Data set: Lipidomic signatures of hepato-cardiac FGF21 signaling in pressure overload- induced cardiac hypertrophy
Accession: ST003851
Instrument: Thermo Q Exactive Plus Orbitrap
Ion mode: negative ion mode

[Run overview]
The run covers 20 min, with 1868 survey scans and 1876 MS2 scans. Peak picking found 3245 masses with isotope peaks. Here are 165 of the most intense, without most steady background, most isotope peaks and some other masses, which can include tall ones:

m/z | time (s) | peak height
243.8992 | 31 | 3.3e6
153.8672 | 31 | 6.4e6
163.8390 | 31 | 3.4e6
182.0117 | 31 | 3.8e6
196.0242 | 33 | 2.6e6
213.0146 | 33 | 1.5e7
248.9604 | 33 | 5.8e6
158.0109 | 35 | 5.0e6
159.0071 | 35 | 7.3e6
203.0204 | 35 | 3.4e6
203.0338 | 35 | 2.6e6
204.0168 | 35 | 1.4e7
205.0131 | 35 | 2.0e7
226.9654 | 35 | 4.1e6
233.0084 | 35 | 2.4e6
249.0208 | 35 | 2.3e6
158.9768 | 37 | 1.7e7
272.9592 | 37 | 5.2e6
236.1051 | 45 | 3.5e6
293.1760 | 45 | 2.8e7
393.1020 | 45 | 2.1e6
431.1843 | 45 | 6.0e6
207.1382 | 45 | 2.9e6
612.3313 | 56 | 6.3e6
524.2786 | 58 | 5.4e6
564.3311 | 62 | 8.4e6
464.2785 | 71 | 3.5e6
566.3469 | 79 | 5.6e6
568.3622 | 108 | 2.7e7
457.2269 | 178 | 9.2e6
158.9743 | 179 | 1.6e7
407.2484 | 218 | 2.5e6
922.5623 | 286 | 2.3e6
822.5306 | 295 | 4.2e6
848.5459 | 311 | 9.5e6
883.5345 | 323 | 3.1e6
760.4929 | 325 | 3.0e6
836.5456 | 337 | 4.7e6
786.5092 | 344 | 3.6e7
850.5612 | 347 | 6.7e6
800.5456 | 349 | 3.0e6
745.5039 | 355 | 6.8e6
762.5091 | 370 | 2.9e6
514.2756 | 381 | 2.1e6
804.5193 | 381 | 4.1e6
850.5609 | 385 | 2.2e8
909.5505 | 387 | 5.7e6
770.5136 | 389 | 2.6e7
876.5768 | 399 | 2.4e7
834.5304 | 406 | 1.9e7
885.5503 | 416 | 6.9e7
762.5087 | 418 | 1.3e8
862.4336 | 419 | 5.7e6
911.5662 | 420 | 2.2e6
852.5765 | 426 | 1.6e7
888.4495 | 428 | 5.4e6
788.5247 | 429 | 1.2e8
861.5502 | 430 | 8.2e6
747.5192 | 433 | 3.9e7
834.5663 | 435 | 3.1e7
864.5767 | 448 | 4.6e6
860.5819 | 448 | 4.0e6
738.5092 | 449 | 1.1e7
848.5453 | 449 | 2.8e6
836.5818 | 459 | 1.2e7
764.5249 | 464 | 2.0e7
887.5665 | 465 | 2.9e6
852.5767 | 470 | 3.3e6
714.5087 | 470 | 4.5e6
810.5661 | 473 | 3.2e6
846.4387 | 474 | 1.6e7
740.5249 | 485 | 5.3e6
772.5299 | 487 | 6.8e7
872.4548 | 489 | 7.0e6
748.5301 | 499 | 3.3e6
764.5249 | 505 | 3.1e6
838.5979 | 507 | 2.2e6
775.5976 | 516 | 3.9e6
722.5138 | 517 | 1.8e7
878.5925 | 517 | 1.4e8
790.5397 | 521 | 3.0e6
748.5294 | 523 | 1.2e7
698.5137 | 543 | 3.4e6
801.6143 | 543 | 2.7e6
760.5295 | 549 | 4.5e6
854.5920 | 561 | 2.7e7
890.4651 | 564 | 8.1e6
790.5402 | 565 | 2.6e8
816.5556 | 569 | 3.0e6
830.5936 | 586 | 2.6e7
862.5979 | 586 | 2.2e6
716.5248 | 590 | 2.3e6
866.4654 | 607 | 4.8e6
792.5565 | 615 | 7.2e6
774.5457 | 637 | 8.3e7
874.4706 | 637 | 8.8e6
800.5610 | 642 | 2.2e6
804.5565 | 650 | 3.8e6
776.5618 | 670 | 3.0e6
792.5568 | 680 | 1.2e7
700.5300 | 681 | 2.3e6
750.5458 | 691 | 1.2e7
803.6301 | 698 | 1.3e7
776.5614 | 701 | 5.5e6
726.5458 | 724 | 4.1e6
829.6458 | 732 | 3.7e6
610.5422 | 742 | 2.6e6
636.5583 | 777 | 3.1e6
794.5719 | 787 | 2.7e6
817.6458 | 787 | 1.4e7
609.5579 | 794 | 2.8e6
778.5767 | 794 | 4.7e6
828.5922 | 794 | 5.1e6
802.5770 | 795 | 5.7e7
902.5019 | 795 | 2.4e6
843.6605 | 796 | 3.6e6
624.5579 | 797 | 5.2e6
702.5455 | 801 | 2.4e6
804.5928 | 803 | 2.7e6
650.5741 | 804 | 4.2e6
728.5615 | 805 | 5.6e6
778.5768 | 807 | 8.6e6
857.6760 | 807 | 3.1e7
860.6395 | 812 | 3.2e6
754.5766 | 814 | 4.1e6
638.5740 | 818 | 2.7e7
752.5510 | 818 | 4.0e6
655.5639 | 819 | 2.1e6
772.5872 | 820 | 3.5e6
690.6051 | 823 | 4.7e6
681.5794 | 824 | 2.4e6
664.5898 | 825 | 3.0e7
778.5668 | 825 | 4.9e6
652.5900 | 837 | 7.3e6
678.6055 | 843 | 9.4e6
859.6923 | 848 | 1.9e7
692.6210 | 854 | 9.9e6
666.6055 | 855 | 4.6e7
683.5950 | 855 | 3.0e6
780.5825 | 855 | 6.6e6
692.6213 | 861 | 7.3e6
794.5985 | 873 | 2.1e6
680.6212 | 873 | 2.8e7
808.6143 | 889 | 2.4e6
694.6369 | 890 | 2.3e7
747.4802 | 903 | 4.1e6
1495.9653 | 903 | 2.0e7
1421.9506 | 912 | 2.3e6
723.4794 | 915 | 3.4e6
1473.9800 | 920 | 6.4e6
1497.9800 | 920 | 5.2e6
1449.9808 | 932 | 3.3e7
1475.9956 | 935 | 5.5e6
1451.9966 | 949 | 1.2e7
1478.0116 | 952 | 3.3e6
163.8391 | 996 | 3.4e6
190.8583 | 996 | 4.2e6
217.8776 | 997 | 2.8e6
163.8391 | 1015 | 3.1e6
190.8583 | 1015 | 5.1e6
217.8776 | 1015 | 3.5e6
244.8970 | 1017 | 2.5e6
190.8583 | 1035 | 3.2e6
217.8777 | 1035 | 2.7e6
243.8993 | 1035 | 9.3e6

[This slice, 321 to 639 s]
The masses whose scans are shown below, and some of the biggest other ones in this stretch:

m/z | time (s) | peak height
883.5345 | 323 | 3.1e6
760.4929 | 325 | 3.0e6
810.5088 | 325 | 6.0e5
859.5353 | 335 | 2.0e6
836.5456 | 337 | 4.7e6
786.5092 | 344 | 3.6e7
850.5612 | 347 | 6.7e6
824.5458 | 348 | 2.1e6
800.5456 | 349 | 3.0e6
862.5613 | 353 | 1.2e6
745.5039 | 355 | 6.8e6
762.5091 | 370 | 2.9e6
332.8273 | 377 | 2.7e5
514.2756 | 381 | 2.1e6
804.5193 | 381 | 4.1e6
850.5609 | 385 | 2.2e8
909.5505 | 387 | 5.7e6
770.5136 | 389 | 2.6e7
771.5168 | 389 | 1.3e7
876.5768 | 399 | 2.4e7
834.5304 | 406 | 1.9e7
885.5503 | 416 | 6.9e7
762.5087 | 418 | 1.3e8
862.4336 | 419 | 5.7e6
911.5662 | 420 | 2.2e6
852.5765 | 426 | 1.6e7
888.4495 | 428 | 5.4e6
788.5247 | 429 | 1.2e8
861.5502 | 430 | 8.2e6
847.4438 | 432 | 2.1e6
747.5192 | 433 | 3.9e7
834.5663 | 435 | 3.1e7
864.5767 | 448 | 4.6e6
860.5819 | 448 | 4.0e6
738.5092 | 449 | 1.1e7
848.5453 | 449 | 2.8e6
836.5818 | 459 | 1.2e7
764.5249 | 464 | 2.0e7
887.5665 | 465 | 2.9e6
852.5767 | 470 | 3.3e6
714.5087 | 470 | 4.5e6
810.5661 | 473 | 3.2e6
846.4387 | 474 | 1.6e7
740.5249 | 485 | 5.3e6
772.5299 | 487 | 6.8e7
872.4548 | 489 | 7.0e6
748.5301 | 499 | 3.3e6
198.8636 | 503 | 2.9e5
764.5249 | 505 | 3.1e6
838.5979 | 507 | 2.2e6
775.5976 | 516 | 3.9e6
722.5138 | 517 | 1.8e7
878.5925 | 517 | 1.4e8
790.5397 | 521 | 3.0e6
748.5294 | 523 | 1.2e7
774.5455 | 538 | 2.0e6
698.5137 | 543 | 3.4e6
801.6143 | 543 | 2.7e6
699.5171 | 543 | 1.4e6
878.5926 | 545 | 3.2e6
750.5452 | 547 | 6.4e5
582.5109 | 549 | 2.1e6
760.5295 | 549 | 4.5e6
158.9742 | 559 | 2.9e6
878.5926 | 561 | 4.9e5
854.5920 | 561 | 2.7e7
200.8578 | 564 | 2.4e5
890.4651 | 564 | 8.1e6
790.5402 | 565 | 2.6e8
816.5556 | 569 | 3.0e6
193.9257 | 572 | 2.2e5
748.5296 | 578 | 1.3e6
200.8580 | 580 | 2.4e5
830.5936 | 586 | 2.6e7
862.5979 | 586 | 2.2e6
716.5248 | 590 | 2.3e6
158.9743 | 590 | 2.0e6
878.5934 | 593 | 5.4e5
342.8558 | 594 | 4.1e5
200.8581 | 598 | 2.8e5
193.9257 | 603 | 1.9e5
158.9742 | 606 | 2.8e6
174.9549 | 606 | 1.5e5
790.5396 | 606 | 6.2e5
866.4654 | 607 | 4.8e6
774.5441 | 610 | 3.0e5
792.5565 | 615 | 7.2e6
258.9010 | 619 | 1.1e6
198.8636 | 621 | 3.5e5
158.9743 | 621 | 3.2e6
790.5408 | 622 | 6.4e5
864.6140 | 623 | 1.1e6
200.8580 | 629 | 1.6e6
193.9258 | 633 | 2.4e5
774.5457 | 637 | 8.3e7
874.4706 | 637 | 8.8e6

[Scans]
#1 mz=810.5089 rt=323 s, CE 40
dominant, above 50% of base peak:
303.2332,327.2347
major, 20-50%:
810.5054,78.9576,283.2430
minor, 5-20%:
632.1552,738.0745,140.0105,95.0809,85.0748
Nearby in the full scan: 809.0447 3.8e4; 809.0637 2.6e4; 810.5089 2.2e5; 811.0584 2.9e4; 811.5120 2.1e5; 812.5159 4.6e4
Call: Ion formula probably C47H73NO8P-. Another ion of the same compound would help confirm this.
Peak formulas, by exact mass: 810.5054 precursor; 303.2332 C20H31O2-; 283.2430 C21H31-; 140.0105 C6H4O4-•

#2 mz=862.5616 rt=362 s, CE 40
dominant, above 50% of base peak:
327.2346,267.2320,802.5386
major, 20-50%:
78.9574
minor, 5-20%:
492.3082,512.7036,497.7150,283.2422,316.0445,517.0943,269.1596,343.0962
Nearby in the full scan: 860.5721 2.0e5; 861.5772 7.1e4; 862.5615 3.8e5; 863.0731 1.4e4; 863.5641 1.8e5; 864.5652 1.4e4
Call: The ion is C48H81NO10P-.
Peak formulas, by exact mass: 802.5386 C46H77NO8P- loss of C2H4O2; 492.3082 C24H47NO7P-; 343.0962 C22H15O4-; 283.2422 C21H31-; 269.1596 C11H25O7-; 267.2320 C17H31O2-

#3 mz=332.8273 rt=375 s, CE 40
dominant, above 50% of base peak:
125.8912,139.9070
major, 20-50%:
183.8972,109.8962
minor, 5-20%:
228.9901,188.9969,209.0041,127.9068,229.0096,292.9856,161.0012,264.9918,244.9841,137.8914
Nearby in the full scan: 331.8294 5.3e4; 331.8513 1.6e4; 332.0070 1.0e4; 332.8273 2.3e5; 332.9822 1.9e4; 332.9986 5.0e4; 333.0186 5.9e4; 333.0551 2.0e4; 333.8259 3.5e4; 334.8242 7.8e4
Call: Reads as inorganic or metal-containing ion.

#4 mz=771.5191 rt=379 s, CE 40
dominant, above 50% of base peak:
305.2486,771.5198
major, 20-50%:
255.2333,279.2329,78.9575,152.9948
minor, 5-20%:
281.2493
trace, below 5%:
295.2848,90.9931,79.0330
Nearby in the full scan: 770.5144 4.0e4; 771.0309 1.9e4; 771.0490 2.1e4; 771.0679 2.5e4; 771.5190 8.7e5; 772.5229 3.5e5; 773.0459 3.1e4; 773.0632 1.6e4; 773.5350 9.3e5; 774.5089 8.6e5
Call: [M-H]- of PE O-40:9, C45H74NO7P. The selected precursor is its M+1 isotope peak.

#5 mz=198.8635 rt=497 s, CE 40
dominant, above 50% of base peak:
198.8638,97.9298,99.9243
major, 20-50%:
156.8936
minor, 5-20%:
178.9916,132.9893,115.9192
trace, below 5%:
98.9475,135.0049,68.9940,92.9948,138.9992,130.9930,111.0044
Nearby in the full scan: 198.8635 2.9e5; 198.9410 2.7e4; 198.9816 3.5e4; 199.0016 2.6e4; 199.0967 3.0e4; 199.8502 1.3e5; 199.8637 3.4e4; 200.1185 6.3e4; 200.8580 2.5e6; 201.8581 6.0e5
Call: Reads as inorganic or metal-containing ion.

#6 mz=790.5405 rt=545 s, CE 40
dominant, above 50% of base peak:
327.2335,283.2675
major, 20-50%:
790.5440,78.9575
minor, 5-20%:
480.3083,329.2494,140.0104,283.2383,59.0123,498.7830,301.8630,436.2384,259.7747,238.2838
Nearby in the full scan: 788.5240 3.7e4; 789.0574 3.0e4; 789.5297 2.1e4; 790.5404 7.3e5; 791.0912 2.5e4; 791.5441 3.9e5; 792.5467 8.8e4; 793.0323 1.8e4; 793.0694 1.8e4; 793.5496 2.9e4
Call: C45H77NO8P-; most likely C45H78NO8P as [M-H]-. No structure assigned. Class: Glycerophospholipids. This scan alone may not settle the call.
Peak formulas, by exact mass: 790.5440 precursor; 480.3083 C23H47NO7P-; 327.2335 C22H31O2-; 140.0104 C6H4O4-•

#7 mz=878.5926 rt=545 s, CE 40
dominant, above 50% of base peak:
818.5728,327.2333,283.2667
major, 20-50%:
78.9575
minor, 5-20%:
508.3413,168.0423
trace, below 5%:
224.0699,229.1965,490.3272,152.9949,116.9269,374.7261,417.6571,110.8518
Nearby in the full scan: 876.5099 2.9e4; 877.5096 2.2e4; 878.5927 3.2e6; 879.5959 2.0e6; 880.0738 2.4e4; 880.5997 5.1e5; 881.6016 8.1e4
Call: The ion is C49H85NO10P-.

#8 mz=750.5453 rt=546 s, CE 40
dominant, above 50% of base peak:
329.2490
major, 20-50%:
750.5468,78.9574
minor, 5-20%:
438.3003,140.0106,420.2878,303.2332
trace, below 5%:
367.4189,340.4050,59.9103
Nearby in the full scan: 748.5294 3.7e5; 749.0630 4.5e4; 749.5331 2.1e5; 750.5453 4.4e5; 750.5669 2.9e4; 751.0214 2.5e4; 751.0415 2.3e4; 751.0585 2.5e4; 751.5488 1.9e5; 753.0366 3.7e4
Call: [M-H]- of PE O-38:5, C43H78NO7P.
Peak formulas, by exact mass: 750.5468 precursor; 420.2878 C21H43NO5P-; 329.2490 C22H33O2-; 303.2332 C20H31O2-

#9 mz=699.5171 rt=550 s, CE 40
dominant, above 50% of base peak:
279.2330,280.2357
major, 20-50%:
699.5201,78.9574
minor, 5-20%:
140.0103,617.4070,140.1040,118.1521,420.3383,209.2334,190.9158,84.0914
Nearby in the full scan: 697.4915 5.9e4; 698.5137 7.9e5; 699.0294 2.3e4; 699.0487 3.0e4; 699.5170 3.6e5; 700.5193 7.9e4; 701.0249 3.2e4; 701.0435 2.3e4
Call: Likely the lipid PE O-34:3 (C39H74NO7P, [M-H]-). The selected precursor is its M+1 isotope peak.

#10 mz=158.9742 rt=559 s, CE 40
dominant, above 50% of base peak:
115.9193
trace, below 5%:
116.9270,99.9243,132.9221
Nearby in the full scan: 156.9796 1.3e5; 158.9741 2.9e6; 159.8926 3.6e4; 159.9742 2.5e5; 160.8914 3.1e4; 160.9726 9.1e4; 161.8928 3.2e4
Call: Reads as inorganic or metal-containing ion.

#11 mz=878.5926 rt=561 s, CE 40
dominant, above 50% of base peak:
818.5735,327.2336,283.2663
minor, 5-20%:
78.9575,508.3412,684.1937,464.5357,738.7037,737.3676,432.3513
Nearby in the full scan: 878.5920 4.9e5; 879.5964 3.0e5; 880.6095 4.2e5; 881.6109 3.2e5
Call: The ion is C49H85NO10P-.

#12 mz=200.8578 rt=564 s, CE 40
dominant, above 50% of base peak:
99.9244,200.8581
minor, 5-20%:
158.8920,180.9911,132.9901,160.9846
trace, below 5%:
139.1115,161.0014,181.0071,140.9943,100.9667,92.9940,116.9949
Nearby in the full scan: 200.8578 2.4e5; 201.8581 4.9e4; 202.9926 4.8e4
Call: Reads as inorganic or metal-containing ion.

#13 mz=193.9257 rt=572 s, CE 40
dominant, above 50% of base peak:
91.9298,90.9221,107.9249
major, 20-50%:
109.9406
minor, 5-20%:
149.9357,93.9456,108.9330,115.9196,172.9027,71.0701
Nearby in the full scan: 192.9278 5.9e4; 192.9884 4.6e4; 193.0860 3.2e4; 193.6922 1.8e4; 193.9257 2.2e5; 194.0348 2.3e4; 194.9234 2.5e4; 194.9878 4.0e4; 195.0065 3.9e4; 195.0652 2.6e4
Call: Reads as inorganic or metal-containing ion.

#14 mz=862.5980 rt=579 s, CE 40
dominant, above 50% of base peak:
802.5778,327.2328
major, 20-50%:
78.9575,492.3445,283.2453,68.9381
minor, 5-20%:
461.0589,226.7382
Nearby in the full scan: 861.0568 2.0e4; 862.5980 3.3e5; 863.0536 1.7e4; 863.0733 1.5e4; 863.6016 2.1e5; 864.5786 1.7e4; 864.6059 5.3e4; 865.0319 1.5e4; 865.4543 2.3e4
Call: The ion is C49H85NO9P-.

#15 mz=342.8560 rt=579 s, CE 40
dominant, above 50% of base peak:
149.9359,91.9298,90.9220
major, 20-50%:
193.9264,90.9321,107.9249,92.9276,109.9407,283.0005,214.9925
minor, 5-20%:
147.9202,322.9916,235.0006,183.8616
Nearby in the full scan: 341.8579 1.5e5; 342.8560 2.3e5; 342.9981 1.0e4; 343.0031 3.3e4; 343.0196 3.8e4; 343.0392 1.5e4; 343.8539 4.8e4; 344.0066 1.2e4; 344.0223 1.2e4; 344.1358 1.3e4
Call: Reads as inorganic or metal-containing ion.

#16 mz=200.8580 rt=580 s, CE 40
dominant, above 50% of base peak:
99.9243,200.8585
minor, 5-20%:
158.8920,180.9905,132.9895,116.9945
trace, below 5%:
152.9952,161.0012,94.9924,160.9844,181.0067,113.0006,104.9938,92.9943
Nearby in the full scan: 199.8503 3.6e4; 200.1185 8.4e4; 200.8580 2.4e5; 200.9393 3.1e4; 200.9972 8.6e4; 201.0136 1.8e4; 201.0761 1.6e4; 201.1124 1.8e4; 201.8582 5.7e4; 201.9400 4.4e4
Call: Reads as inorganic or metal-containing ion.

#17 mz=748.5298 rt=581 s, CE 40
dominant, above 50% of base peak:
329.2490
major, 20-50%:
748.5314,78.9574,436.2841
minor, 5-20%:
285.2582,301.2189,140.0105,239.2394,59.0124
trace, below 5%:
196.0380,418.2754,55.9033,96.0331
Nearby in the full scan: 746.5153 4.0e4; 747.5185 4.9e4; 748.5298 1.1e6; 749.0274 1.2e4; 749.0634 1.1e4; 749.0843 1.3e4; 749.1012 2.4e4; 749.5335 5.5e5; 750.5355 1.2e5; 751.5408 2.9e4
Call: Ion formula probably C43H75NO7P-. The call may need more than this one scan.
Peak formulas, by exact mass: 748.5314 precursor; 436.2841 C21H43NO6P-; 329.2490 C22H33O2-; 285.2582 C21H33-; 196.0380 C5H11NO5P-

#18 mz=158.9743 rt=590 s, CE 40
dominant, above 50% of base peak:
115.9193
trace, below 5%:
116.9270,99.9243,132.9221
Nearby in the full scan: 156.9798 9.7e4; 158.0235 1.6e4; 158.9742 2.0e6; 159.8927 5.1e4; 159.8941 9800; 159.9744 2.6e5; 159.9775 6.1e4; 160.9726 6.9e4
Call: Reads as inorganic or metal-containing ion.

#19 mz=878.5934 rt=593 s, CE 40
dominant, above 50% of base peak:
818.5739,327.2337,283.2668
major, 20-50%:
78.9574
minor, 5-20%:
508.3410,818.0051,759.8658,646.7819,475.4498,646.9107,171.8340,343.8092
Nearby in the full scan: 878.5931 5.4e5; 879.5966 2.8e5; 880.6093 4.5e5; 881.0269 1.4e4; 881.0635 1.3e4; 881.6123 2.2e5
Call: Ion formula probably C49H85NO10P-. This scan alone may not settle the call.

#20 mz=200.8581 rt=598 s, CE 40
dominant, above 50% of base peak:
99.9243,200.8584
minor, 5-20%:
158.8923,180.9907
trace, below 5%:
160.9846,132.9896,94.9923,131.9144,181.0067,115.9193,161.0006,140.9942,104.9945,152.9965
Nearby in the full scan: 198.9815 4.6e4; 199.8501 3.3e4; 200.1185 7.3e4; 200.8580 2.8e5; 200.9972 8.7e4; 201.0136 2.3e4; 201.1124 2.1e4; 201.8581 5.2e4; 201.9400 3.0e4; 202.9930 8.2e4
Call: Reads as inorganic or metal-containing ion.

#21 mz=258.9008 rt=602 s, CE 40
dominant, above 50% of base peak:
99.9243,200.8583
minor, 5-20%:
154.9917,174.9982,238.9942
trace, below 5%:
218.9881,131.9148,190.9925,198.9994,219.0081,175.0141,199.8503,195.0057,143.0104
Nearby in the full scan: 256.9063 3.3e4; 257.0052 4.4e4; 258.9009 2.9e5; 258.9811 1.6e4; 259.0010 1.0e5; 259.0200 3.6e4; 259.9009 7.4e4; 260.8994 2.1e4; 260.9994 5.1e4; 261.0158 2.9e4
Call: Reads as inorganic or metal-containing ion.

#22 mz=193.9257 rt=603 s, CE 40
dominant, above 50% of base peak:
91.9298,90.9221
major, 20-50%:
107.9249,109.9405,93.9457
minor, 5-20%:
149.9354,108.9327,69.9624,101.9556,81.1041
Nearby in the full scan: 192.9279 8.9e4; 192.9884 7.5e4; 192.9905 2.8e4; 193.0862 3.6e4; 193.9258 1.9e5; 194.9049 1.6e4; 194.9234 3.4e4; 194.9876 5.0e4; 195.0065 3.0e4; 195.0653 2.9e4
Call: Reads as inorganic or metal-containing ion.

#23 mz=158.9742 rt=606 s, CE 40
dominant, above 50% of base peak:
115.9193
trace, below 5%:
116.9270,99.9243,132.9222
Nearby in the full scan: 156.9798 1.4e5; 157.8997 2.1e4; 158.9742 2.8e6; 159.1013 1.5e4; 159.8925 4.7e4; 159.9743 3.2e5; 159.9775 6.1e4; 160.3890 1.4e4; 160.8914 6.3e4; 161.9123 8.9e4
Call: Reads as inorganic or metal-containing ion.

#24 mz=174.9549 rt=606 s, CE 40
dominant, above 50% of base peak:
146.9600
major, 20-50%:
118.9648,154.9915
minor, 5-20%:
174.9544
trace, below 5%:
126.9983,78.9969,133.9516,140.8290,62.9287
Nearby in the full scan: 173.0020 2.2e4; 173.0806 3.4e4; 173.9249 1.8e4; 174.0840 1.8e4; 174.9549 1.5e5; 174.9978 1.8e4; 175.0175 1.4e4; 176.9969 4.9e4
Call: Reads as inorganic or metal-containing ion.

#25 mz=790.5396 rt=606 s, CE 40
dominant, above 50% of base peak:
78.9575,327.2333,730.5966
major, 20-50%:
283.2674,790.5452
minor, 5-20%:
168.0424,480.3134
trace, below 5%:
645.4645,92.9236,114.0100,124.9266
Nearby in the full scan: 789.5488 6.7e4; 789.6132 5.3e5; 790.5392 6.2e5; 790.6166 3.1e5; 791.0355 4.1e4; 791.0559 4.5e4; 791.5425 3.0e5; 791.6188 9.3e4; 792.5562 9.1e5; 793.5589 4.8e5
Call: The ion is C45H77NO8P-. Much of the strong signal is not assigned to this ion.

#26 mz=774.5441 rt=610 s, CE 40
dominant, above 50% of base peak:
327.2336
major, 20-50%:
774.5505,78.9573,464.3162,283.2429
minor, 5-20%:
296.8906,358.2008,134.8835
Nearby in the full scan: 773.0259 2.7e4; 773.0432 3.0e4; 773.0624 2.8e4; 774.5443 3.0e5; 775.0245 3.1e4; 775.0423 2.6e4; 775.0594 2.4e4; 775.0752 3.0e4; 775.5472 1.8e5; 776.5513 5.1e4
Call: Tentatively the lipid PE O-40:7 (C45H78NO7P, [M-H]-).
Peak formulas, by exact mass: 774.5505 precursor; 464.3162 C30H42NO3-; 327.2336 C22H31O2-; 283.2429 C21H31-

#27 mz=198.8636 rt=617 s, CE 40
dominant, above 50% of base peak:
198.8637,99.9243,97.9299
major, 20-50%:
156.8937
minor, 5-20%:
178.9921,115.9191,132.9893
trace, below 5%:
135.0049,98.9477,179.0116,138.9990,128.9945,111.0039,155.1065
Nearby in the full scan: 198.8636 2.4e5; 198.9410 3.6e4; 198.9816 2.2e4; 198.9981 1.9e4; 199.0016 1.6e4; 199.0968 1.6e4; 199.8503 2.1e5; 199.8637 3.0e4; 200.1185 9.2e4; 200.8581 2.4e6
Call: Reads as inorganic or metal-containing ion.

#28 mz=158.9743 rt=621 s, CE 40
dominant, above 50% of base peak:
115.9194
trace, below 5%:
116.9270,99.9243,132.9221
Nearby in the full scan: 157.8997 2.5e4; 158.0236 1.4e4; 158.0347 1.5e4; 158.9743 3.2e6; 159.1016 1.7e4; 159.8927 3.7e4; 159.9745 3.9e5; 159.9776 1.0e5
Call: Reads as inorganic or metal-containing ion.

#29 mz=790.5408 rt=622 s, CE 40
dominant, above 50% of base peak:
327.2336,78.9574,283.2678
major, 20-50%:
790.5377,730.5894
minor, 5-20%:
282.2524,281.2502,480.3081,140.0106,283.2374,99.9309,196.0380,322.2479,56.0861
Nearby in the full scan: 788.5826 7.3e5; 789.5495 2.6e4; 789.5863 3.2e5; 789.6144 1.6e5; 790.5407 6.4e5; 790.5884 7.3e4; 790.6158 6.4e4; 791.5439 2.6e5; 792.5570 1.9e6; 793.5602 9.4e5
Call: C45H77NO8P-; most likely C45H78NO8P as [M-H]-. No structure assigned. Much of the strong signal is not assigned to this ion.

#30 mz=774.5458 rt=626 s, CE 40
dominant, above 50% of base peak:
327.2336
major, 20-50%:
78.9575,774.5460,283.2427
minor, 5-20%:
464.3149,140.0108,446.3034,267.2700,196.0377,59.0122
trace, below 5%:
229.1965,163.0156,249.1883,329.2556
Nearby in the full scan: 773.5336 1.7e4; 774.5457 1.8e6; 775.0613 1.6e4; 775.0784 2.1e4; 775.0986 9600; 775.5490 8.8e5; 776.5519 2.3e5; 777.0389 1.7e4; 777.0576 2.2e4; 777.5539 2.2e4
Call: Tentatively the lipid PE O-40:7 (C45H78NO7P, [M-H]-).
Peak formulas, by exact mass: 774.5460 precursor; 464.3149 C23H47NO6P-; 446.3034 C23H45NO5P-; 327.2336 C22H31O2-; 283.2427 C21H31-; 267.2700 C18H35O-; 196.0377 C5H11NO5P-; 140.0108 C2H7NO4P-

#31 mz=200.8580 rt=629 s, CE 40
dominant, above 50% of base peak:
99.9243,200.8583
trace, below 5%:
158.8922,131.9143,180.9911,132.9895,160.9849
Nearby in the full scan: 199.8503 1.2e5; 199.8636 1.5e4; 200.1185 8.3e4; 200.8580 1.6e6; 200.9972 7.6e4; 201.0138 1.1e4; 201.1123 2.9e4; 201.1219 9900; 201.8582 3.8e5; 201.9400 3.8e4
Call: Reads as inorganic or metal-containing ion.

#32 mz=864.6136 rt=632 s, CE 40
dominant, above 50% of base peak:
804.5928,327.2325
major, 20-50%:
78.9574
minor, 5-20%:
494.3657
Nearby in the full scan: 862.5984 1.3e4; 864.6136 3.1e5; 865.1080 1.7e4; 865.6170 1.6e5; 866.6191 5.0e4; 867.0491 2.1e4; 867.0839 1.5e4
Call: The ion is C49H87NO9P-.

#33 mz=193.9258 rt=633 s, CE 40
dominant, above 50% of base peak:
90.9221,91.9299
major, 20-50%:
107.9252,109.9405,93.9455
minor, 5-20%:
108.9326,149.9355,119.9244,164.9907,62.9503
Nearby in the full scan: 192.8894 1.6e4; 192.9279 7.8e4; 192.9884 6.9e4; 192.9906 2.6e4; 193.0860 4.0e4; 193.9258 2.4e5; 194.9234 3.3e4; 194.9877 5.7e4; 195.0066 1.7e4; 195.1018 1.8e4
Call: Reads as inorganic or metal-containing ion.

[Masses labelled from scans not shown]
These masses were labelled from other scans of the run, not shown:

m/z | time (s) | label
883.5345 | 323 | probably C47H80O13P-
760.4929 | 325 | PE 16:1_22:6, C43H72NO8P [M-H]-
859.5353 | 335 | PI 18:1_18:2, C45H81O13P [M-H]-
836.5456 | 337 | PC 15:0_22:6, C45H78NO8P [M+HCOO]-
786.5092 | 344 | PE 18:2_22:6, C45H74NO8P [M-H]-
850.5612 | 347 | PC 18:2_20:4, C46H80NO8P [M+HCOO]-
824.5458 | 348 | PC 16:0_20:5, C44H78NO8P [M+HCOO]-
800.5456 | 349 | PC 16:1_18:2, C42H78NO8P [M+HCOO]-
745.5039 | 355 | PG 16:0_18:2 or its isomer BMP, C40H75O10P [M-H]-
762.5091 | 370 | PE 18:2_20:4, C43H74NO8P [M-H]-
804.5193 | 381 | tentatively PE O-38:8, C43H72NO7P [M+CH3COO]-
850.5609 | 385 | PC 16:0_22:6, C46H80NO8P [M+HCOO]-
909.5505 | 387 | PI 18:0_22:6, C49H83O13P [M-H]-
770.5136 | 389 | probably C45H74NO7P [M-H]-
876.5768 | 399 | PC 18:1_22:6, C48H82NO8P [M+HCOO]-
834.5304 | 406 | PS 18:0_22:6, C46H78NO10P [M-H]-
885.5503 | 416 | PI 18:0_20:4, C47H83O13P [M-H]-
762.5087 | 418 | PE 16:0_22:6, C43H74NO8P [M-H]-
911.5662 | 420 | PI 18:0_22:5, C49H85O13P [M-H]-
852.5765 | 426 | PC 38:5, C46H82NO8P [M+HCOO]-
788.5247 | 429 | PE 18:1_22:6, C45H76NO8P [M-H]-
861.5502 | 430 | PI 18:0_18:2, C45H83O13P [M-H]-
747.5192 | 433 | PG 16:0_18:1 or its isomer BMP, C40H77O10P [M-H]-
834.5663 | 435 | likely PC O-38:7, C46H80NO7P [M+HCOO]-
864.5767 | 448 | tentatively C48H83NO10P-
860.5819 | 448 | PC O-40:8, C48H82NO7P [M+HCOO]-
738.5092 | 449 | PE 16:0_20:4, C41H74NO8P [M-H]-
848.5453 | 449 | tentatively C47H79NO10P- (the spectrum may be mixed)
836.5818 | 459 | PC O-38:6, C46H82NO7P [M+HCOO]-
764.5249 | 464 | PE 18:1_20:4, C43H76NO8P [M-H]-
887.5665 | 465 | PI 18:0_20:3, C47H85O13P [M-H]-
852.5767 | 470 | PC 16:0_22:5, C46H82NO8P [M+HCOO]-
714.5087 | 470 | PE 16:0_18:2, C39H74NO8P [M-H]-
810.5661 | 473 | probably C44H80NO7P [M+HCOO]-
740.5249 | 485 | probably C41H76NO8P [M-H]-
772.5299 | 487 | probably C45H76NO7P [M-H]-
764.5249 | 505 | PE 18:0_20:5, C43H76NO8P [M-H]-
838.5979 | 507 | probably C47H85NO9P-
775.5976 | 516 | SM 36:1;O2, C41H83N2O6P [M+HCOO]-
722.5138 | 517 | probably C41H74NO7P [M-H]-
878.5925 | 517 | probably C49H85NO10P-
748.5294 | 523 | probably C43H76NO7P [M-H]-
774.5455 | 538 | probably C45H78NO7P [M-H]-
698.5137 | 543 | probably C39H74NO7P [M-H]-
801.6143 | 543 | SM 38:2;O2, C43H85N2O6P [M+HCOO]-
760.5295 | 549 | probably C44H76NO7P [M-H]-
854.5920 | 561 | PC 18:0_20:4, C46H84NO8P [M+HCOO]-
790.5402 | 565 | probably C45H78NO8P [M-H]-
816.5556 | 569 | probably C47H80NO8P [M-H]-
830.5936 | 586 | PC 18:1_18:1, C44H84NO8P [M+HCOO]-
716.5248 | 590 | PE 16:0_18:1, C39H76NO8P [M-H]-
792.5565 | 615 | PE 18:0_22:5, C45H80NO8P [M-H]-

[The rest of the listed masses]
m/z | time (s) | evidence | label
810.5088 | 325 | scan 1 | tentatively C47H73NO8P-
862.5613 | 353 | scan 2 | C48H81NO10P-
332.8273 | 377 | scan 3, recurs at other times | probably an inorganic or metal-containing ion (perhaps background, or a peak's tail)
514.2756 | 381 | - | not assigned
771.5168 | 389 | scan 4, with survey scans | probably an isotope peak of 770.5136
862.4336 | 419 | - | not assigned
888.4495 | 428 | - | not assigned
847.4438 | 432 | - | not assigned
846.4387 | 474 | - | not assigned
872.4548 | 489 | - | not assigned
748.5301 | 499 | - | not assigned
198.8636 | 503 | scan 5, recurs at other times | probably an inorganic or metal-containing ion (perhaps background, or a peak's tail)
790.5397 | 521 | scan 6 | probably C45H78NO8P [M-H]-
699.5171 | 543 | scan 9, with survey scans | probably an isotope peak of 698.5137
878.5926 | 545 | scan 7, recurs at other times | probably C49H85NO10P- (perhaps background, or a peak's tail)
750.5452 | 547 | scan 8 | PE O-38:5, C43H78NO7P [M-H]-
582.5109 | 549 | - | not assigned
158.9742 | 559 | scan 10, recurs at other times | probably an inorganic or metal-containing ion (perhaps background, or a peak's tail)
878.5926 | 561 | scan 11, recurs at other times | probably C49H85NO10P- (perhaps background, or a peak's tail)
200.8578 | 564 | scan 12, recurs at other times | probably an inorganic or metal-containing ion (perhaps background, or a peak's tail)
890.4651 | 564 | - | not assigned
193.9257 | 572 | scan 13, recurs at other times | probably an inorganic or metal-containing ion (perhaps background, or a peak's tail)
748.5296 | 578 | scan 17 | tentatively C43H75NO7P-
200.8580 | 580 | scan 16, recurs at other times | probably an inorganic or metal-containing ion (perhaps background, or a peak's tail)
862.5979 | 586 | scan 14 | probably C49H85NO9P-
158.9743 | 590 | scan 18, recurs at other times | probably an inorganic or metal-containing ion (perhaps background, or a peak's tail)
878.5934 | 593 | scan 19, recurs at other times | tentatively C49H85NO10P- (perhaps background, or a peak's tail)
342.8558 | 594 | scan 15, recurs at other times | probably an inorganic or metal-containing ion (perhaps background, or a peak's tail)
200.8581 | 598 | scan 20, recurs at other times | probably an inorganic or metal-containing ion (perhaps background, or a peak's tail)
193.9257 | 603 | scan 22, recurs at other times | probably an inorganic or metal-containing ion (perhaps background, or a peak's tail)
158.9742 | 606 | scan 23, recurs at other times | probably an inorganic or metal-containing ion (perhaps background, or a peak's tail)
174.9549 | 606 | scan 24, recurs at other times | probably an inorganic or metal-containing ion (perhaps background, or a peak's tail)
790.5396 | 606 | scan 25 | probably C45H77NO8P- (the spectrum may be mixed)
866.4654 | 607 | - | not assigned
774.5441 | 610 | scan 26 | tentatively PE O-40:7, C45H78NO7P [M-H]-
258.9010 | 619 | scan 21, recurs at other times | probably an inorganic or metal-containing ion (perhaps background, or a peak's tail)
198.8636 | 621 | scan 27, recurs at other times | probably an inorganic or metal-containing ion (perhaps background, or a peak's tail)
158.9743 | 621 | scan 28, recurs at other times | probably an inorganic or metal-containing ion (perhaps background, or a peak's tail)
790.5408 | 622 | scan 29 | probably C45H78NO8P [M-H]- (the spectrum may be mixed)
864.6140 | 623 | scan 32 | probably C49H87NO9P-
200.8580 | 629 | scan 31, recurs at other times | probably an inorganic or metal-containing ion (perhaps background, or a peak's tail)
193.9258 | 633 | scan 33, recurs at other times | probably an inorganic or metal-containing ion (perhaps background, or a peak's tail)
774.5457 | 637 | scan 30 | tentatively PE O-40:7, C45H78NO7P [M-H]-
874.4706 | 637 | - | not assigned